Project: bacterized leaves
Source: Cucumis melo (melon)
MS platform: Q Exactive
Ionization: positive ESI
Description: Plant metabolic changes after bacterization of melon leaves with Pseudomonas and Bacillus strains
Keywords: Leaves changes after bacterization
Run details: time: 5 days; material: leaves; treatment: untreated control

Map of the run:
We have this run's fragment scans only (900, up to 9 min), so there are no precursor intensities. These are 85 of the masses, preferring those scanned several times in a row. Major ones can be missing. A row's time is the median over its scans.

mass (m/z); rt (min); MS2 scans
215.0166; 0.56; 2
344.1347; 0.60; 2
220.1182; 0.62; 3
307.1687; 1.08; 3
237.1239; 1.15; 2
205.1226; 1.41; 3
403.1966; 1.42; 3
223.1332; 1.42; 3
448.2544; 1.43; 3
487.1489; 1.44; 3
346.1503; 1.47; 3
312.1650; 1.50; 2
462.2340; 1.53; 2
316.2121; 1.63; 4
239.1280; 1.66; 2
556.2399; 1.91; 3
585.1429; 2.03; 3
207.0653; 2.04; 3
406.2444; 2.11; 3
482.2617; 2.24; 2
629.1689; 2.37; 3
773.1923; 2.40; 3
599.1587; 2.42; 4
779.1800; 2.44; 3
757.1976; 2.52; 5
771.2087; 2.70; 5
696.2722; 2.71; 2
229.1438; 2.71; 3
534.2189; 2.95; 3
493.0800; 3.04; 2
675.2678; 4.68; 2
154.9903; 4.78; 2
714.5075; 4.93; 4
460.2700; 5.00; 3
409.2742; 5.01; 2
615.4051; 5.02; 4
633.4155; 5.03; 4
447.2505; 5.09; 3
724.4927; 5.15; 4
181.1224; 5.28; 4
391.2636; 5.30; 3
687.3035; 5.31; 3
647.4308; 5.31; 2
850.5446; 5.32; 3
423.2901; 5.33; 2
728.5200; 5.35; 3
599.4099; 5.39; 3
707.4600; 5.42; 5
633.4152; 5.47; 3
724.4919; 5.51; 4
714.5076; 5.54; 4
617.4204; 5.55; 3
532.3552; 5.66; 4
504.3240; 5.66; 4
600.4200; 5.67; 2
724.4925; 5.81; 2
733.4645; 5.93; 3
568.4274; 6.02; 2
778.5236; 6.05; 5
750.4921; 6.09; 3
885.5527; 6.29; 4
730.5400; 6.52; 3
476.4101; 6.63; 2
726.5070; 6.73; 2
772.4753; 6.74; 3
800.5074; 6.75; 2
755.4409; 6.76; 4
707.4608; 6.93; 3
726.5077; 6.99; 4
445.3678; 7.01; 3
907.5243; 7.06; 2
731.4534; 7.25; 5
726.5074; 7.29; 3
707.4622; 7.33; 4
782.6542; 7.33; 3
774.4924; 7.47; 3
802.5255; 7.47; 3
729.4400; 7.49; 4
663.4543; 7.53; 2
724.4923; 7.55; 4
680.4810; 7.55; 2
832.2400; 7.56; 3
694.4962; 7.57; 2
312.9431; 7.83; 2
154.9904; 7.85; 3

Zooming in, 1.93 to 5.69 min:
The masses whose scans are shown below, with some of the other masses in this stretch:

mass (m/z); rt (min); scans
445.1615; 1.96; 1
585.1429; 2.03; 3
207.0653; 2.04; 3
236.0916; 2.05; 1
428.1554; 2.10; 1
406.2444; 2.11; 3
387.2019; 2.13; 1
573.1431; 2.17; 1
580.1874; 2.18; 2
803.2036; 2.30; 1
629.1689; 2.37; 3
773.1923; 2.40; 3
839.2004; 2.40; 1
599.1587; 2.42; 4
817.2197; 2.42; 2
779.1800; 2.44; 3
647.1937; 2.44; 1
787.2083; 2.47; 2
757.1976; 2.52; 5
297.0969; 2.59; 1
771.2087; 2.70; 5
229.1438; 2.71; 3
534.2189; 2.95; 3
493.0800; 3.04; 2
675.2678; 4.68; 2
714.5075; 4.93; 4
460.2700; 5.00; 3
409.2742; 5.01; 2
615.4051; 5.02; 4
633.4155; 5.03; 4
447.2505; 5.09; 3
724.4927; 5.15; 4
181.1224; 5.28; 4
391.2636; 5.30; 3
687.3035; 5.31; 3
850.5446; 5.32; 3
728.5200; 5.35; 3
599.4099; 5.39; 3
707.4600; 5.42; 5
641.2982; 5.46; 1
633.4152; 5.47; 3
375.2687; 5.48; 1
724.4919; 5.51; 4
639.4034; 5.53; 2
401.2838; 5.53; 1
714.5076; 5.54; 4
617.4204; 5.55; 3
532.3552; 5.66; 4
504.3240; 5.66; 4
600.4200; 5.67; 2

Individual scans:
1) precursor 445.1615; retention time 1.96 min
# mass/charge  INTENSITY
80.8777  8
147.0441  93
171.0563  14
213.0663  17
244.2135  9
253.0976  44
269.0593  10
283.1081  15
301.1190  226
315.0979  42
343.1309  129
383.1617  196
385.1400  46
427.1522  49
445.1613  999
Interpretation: Likely formula C17H30N2O8S ([M+Na]+, ion C17H30N2NaO8S+). Another ion of the same compound would help confirm this.
Peaks: 445.1613 = C17H30N2NaO8S+ precursor; 427.1522 = C17H28N2NaO7S+ loss of H2O; 385.1400 = C15H26N2NaO6S+ loss of C2H4O2; 383.1617 = C16H28N2NaO5S+ loss of CH2O3; 343.1309 = C13H24N2NaO5S+ loss of C4H6O3; 315.0979 = C11H20N2NaO5S+ loss of C6H10O3; 283.1081 = C11H20N2NaO3S+ loss of C6H10O5; 253.0976 = C10H18N2NaO2S+ loss of C7H12O6; 147.0441 = C9H7O2+

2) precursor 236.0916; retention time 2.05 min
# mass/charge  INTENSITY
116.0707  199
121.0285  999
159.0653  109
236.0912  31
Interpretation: Likely formula C12H13NO4 ([M+H]+, ion C12H14NO4+).
Peaks: 236.0912 = C12H14NO4+ precursor; 159.0653 = C7H11O4+ loss of C5H3N; 121.0285 = C7H5O2+ loss of C5H9NO2; 116.0707 = C5H10NO2+ loss of C7H4O2

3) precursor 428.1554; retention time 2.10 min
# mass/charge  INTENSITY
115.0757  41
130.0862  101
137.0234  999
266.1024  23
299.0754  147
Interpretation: The ion is C19H26NO10+.
Peaks: 299.0754 = C13H15O8+ loss of C6H11NO2; 137.0234 = C7H5O3+; 130.0862 = C6H12NO2+; 115.0757 = C6H11O2+

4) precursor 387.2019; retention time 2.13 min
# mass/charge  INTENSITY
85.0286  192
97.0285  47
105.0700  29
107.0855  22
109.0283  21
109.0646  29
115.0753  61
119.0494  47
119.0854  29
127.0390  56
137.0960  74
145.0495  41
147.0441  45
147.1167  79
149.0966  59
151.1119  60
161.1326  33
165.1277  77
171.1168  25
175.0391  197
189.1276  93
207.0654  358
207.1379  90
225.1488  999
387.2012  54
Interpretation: Likely formula C19H30O8 ([M+H]+, ion C19H31O8+).
Candidates for C19H30O8 [M+H]+, with the chance of each: CC1=CC(=O)CC(C)(C)C1=CC(O)C(C)OC1OC(CO)C(O)C(O)C1O (10%); not listed (90%)
Peaks: 387.2012 = C19H31O8+ precursor; 225.1488 = C13H21O3+ loss of C6H10O5; 207.1379 = C13H19O2+ loss of C6H12O6; 207.0654 = C11H11O4+; 189.1276 = C13H17O+ loss of C6H14O7; 175.0391 = C10H7O3+; 165.1277 = C11H17O+; 151.1119 = C10H15O+; 149.0966 = C10H13O+; 147.1167 = C11H15+; 147.0441 = C9H7O2+; 145.0495 = C6H9O4+; 137.0960 = C9H13O+; 127.0390 = C6H7O3+; 119.0494 = C8H7O+; 115.0753 = C6H11O2+; 97.0285 = C5H5O2+; 85.0286 = C4H5O2+

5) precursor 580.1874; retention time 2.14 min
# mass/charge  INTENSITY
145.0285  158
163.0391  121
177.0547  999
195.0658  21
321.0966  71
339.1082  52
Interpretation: Best ion formula, uncertain: C23H34NO16+. Another ion of the same compound would help confirm this.
Peaks: 339.1082 = C16H19O8+; 321.0966 = C16H17O7+; 177.0547 = C10H9O3+; 163.0391 = C9H7O3+; 145.0285 = C9H5O2+

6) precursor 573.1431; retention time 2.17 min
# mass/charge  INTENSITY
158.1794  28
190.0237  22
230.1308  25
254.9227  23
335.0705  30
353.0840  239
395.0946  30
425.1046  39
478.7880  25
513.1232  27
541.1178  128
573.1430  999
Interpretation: The ion is C22H30NaO16+.
Peaks: 573.1430 = C22H30NaO16+ precursor; 541.1178 = C21H26NaO15+ loss of CH4O; 425.1046 = C17H22NaO11+ loss of C5H8O5; 395.0946 = C16H20NaO10+ loss of C6H10O6; 353.0840 = C14H18NaO9+; 230.1308 = C15H18O2+•

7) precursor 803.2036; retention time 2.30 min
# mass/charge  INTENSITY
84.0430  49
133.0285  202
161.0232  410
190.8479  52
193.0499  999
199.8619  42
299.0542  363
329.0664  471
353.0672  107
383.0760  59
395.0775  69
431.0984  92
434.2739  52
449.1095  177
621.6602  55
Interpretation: Likely formula C37H38O20 ([M+H]+, ion C37H39O20+). Class: Flavonoids.
Peaks: 449.1095 = C21H21O11+; 431.0984 = C21H19O10+; 395.0775 = C21H15O8+; 383.0760 = C20H15O8+; 353.0672 = C19H13O7+; 329.0664 = C17H13O7+; 299.0542 = C16H11O6+; 193.0499 = C10H9O4+; 161.0232 = C9H5O3+; 133.0285 = C8H5O2+

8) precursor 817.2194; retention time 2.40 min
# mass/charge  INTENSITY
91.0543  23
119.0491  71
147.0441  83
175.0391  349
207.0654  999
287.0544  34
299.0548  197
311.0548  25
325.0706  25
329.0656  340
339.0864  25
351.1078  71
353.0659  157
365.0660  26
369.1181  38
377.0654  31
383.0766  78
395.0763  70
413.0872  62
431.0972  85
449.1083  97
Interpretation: [M+H]+ of C38H40O20; a weak lead is 7-O-(6-sinapoylglucosyl)isoorientin, COc1cc(C=CC(=O)OCC2OC(Oc3cc4oc(-c5ccc(O)c(O)c5)cc(=O)c4c(O)c3C3OC(CO)C(O)C(O)C3O)C(O)C(O)C2O)cc(OC)c1O or something close to it.
Candidates for C38H40O20 [M+H]+, with the chance of each: 7-O-(6-sinapoylglucosyl)isoorientin, COc1cc(C=CC(=O)OCC2OC(Oc3cc4oc(-c5ccc(O)c(O)c5)cc(=O)c4c(O)c3C3OC(CO)C(O)C(O)C3O)C(O)C(O)C2O)cc(OC)c1O (27%); not listed (73%)
Peaks: 449.1083 = C21H21O11+; 431.0972 = C21H19O10+; 413.0872 = C21H17O9+; 395.0763 = C21H15O8+; 383.0766 = C20H15O8+; 353.0659 = C19H13O7+; 351.1078 = C17H19O8+; 329.0656 = C17H13O7+; 299.0548 = C16H11O6+; 207.0654 = C11H11O4+; 175.0391 = C10H7O3+; 147.0441 = C9H7O2+; 119.0491 = C8H7O+

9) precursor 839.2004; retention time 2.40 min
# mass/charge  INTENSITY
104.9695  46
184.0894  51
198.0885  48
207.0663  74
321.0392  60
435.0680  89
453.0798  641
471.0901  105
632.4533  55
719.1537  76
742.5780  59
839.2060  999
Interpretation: Appears at about the same time as scan 8, and the two masses fit one molecule, C38H40O20, as [M+H]+ there and [M+Na]+ here. The ion is then C38H40NaO20+.
Candidates for C38H40O20 [M+Na]+, with the chance of each: COc1cc(C=CC(=O)OCC2OC(OC3C(c4c(O)cc5oc(-c6ccc(O)c(O)c6)cc(=O)c5c4O)OC(CO)C(O)C3O)C(O)C(O)C2O)cc(OC)c1O (in silico) (14%); 7-O-(6-sinapoylglucosyl)isoorientin, COc1cc(C=CC(=O)OCC2OC(Oc3cc4oc(-c5ccc(O)c(O)c5)cc(=O)c4c(O)c3C3OC(CO)C(O)C(O)C3O)C(O)C(O)C2O)cc(OC)c1O (13%); not listed (73%)
Peaks: 839.2060 = C38H40NaO20+ precursor; 471.0901 = C21H20NaO11+; 453.0798 = C21H18NaO10+; 435.0680 = C21H16NaO9+

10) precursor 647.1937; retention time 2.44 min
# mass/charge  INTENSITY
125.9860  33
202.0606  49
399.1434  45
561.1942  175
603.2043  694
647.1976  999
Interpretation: Likely formula C29H36O15 ([M+Na]+, ion C29H36NaO15+).
Candidates for C29H36O15 [M+Na]+, with the chance of each: COc1cc(C=CCO)ccc1OC(CO)C(O)c1ccc(OC2OC(COC(=O)CC(=O)O)C(O)C(O)C2O)c(OC)c1 (in silico) (15%); not listed (85%)
Peaks: 647.1976 = C29H36NaO15+ precursor; 603.2043 = C28H36NaO13+ loss of CO2; 561.1942 = C26H34NaO12+ loss of C3H2O3; 399.1434 = C22H23O7+

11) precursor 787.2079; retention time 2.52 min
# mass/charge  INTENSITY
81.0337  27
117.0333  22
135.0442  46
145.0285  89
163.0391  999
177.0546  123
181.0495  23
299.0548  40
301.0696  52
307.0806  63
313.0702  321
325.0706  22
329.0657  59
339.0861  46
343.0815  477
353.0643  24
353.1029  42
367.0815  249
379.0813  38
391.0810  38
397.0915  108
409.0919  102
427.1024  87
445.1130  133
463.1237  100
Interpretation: Likely formula C37H38O19 ([M+H]+, ion C37H39O19+).
Candidates for C37H38O19 [M+H]+, with the chance of each: COc1cc(-c2cc(=O)c3c(O)c(C4OC(CO)C(O)C(O)C4OC4OC(COC(=O)C=Cc5ccc(O)c(O)c5)C(O)C(O)C4O)c(O)cc3o2)ccc1O (in silico) (9%); COc1cc2oc(-c3ccc(O)c(O)c3)cc(=O)c2c(O)c1C1OC(CO)C(O)C(O)C1OC1OC(COC(=O)C=Cc2ccc(O)c(O)c2)C(O)C(O)C1O (in silico) (6%); not listed (85%)
Peaks: 463.1237 = C22H23O11+; 445.1130 = C22H21O10+; 427.1024 = C22H19O9+; 409.0919 = C22H17O8+; 397.0915 = C21H17O8+; 367.0815 = C20H15O7+; 353.1029 = C20H17O6+; 343.0815 = C18H15O7+; 339.0861 = C19H15O6+; 329.0657 = C17H13O7+; 313.0702 = C17H13O6+; 307.0806 = C15H15O7+; 301.0696 = C16H13O6+; 177.0546 = C10H9O3+; 163.0391 = C9H7O3+; 145.0285 = C9H5O2+; 135.0442 = C8H7O2+

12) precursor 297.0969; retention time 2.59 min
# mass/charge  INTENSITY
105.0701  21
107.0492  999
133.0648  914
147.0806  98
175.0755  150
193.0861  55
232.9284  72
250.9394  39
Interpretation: The ion is C14H17O7+.
Peaks: 193.0861 = C11H13O3+ loss of C3H4O4; 175.0755 = C11H11O2+ loss of C3H6O5; 147.0806 = C10H11O+ loss of C4H6O6; 133.0648 = C9H9O+ loss of C5H8O6; 107.0492 = C7H7O+ loss of C7H10O6

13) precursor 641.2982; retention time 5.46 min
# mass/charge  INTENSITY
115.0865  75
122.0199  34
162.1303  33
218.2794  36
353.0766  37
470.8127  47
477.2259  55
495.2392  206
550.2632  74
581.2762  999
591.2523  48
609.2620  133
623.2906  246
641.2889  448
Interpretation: Likely formula C36H40N4O7 ([M+H]+, ion C36H41N4O7+). A better scan would help confirm this.
Peaks: 581.2762 = C34H37N4O5+ loss of C2H4O2; 495.2392 = C30H31N4O3+ loss of C6H10O4; 115.0865 = C5H11N2O+

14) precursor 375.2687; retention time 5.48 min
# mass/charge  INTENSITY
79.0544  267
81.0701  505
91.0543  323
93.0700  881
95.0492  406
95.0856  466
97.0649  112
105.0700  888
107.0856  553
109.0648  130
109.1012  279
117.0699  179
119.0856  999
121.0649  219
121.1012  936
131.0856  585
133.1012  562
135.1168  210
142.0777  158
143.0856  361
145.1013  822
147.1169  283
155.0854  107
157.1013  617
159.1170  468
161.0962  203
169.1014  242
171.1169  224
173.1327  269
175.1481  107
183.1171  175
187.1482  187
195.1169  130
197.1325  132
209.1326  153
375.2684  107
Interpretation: Best ion formula, uncertain: C27H35O+.
Candidates, with the chance of each: 3-hydroxy-10'-apo-alpha-carotenal, CC(C=CC=O)=CC=CC=C(C)C=CC=C(C)C=CC1C(C)=CC(O)CC1(C)C as [M+H-H2O]+ (13%); CC(C=CC=O)=CC=CC=C(C)C=CC=C(C)C=CC1C(C)=CC=CC1(C)C as [M+H]+ (in silico) (9%); not listed (78%)
Peaks: 375.2684 = C27H35O+ precursor; 209.1326 = C16H17+ loss of C11H18O; 197.1325 = C15H17+ loss of C12H18O; 195.1169 = C15H15+ loss of C12H20O; 187.1482 = C14H19+ loss of C13H16O; 183.1171 = C14H15+ loss of C13H20O; 175.1481 = C13H19+; 173.1327 = C13H17+; 171.1169 = C13H15+; 169.1014 = C13H13+; 161.0962 = C11H13O+; 159.1170 = C12H15+; 157.1013 = C12H13+; 155.0854 = C12H11+; 147.1169 = C11H15+; 145.1013 = C11H13+; 143.0856 = C11H11+; 142.0777 = C11H10+•; 135.1168 = C10H15+; 133.1012 = C10H13+; 131.0856 = C10H11+; 121.1012 = C9H13+; 121.0649 = C8H9O+; 119.0856 = C9H11+; 117.0699 = C9H9+; 109.1012 = C8H13+; 109.0648 = C7H9O+; 107.0856 = C8H11+; 105.0700 = C8H9+; 97.0649 = C6H9O+; 95.0856 = C7H11+; 95.0492 = C6H7O+; 93.0700 = C7H9+; 91.0543 = C7H7+; 81.0701 = C6H9+; 79.0544 = C6H7+

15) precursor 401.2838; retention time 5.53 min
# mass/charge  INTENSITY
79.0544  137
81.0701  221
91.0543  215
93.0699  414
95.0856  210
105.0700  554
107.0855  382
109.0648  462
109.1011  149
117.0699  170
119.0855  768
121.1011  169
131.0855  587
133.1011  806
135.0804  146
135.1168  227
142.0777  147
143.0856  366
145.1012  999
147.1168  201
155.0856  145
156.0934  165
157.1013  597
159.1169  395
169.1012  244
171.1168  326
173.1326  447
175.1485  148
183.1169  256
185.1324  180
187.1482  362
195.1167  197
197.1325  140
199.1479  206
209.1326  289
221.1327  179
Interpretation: Ranked ion formulas (unconfirmed): C29H37O+, score 0.87. Under C29H37O+: fragments: 221.1327 C17H17+, 209.1326 C16H17+, 199.1479 C15H19+, 197.1325 C15H17+, 195.1167 C15H15+, 187.1482 C14H19+, 185.1324 C14H17+, 183.1169 C14H15+, 175.1485 C13H19+, 173.1326 C13H17+, 171.1168 C13H15+, 169.1012 C13H13+, 159.1169 C12H15+, 157.1013 C12H13+, 155.0856 C12H11+, 147.1168 C11H15+, 145.1012 C11H13+, 143.0856 C11H11+, 135.1168 C10H15+, 135.0804 C9H11O+, 133.1011 C10H13+, 131.0855 C10H11+, 121.1011 C9H13+, 119.0855 C9H11+, 117.0699 C9H9+, 109.1011 C8H13+, 109.0648 C7H9O+, 107.0855 C8H11+, 105.0700 C8H9+, 95.0856 C7H11+, 93.0699 C7H9+, 91.0543 C7H7+, 81.0701 C6H9+, 79.0544 C6H7+.

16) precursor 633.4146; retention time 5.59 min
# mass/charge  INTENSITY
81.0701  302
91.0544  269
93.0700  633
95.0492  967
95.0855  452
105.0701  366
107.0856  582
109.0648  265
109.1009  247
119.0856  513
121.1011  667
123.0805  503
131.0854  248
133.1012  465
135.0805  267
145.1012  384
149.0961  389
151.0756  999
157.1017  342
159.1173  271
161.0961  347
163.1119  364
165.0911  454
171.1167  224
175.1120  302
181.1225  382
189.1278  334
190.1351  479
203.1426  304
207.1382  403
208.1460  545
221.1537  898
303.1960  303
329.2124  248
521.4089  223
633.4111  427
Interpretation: Best ion formula, uncertain: C40H57O6+. A better scan would help confirm this.
Peaks: 633.4111 = C40H57O6+ precursor; 329.2124 = C21H29O3+; 303.1960 = C19H27O3+; 221.1537 = C14H21O2+; 208.1460 = C13H20O2+•; 207.1382 = C13H19O2+; 203.1426 = C14H19O+; 190.1351 = C13H18O+•; 189.1278 = C13H17O+; 181.1225 = C11H17O2+; 175.1120 = C12H15O+; 171.1167 = C13H15+; 165.0911 = C10H13O2+; 163.1119 = C11H15O+; 161.0961 = C11H13O+; 159.1173 = C12H15+; 157.1017 = C12H13+; 151.0756 = C9H11O2+; 149.0961 = C10H13O+; 145.1012 = C11H13+; 135.0805 = C9H11O+; 133.1012 = C10H13+; 131.0854 = C10H11+; 123.0805 = C8H11O+; 121.1011 = C9H13+; 119.0856 = C9H11+; 109.1009 = C8H13+; 109.0648 = C7H9O+; 107.0856 = C8H11+; 105.0701 = C8H9+; 95.0855 = C7H11+; 95.0492 = C6H7O+; 93.0700 = C7H9+; 91.0544 = C7H7+; 81.0701 = C6H9+

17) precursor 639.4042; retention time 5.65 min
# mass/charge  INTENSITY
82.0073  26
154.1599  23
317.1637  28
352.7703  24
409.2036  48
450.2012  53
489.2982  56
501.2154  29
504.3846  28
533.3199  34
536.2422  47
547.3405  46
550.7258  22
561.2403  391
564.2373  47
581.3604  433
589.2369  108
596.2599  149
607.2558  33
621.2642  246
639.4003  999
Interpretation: Best ion formula, uncertain: C40H56NaO5+. Another ion of the same compound would help confirm this.

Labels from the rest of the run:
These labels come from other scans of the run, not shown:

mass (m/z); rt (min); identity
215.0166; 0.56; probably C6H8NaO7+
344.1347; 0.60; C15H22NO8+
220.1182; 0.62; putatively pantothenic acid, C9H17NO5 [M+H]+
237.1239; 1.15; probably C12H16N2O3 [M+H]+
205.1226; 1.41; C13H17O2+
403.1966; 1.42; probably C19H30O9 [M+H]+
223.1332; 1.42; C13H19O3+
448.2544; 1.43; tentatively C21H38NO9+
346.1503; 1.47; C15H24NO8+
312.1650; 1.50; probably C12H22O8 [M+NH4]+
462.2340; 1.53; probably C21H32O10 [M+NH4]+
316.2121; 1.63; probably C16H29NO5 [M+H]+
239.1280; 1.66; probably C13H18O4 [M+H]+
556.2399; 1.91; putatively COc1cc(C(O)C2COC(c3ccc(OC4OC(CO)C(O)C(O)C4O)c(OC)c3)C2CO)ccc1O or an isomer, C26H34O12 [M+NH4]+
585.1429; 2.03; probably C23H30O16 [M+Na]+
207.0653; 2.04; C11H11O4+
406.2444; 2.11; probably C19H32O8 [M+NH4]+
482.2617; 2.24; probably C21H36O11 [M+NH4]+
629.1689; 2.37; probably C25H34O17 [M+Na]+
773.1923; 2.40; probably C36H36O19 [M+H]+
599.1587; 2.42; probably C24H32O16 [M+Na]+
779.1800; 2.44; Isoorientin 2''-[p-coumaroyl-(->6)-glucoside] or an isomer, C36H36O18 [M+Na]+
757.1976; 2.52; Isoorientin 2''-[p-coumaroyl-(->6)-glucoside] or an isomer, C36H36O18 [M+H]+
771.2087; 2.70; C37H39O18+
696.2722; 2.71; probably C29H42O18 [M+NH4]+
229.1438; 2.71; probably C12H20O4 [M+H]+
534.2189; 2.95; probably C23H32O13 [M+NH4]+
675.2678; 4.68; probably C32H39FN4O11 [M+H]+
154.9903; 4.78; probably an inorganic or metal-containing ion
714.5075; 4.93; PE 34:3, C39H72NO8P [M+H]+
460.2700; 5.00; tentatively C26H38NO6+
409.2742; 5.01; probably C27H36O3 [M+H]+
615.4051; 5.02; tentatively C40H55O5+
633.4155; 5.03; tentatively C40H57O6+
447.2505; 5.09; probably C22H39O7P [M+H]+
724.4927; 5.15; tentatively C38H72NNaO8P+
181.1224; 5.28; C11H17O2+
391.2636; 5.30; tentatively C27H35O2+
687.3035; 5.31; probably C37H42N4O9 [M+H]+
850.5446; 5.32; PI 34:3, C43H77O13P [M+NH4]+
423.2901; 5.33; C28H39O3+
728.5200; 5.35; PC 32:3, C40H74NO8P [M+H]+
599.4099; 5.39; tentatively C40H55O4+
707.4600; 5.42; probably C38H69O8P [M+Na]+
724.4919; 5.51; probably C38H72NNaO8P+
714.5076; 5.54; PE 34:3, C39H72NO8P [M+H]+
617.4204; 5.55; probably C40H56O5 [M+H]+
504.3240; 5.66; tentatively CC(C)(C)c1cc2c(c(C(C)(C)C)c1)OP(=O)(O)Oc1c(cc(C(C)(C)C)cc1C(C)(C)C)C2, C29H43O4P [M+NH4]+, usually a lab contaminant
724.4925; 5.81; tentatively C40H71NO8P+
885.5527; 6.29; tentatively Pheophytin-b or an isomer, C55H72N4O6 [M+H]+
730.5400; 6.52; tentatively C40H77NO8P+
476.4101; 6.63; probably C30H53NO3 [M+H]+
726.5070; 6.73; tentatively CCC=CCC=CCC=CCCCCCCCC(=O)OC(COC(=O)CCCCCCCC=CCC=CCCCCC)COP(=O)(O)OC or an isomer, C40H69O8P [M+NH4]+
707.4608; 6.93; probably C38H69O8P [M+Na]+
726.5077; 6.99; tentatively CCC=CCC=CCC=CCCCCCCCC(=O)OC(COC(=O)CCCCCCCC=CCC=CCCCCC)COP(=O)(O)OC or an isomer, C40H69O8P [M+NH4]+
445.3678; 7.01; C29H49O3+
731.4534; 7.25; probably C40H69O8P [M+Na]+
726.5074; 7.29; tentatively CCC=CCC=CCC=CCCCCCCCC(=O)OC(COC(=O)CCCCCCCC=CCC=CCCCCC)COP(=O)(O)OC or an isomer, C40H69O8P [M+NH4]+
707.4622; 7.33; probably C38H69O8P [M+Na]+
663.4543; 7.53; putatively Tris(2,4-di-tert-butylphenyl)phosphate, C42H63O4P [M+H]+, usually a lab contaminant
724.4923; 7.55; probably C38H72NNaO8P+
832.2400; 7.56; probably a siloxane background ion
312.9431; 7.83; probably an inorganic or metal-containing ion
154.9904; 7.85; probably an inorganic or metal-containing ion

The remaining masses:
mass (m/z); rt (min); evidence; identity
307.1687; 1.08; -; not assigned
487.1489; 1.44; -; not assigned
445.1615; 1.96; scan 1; probably C17H30N2O8S [M+Na]+
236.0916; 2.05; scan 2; probably C12H13NO4 [M+H]+
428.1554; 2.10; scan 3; C19H26NO10+
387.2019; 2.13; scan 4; probably C19H30O8 [M+H]+
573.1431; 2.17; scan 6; C22H30NaO16+
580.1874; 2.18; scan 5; tentatively C23H34NO16+
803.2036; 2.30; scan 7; probably C37H38O20 [M+H]+
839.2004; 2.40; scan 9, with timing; probably [M+Na]+ of the molecule that gives 817.2197 (tentatively 7-O-(6-sinapoylglucosyl)isoorientin or an isomer)
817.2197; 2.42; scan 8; tentatively 7-O-(6-sinapoylglucosyl)isoorientin or an isomer, C38H40O20 [M+H]+
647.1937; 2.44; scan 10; probably C29H36O15 [M+Na]+
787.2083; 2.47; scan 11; probably C37H38O19 [M+H]+
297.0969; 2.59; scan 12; C14H17O7+
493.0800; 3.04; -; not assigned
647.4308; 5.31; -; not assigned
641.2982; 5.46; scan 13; probably C36H40N4O7 [M+H]+
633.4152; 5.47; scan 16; tentatively C40H57O6+
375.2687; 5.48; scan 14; tentatively C27H35O+
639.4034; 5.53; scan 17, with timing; probably [M+Na]+ of the molecule that gives 617.4204 (C40H56O5)
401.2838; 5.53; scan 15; not assigned
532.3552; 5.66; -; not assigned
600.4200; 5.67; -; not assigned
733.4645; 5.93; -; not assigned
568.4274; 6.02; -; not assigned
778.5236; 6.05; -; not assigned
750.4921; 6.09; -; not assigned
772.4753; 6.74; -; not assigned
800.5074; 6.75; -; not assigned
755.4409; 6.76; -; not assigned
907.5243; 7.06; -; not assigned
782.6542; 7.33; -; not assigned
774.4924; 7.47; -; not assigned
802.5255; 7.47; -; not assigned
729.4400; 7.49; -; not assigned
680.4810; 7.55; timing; probably [M+NH4]+ of the molecule that gives 663.4543 (putatively Tris(2,4-di-tert-butylphenyl)phosphate), usually a lab contaminant
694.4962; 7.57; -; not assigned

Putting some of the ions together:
- At 2.42 min, 2 masses probably come from one molecule, tentatively 7-O-(6-sinapoylglucosyl)isoorientin or an isomer (C38H40O20): 817.2197 [M+H]+ and 839.2004 [M+Na]+.
- At 5.55 min, 2 masses probably come from one molecule, C40H56O5: 617.4204 [M+H]+ and 639.4034 [M+Na]+.
- At 7.53 min, 2 masses probably come from one molecule, putatively Tris(2,4-di-tert-butylphenyl)phosphate (C42H63O4P), usually a lab contaminant: 663.4543 [M+H]+ and 680.4810 [M+NH4]+.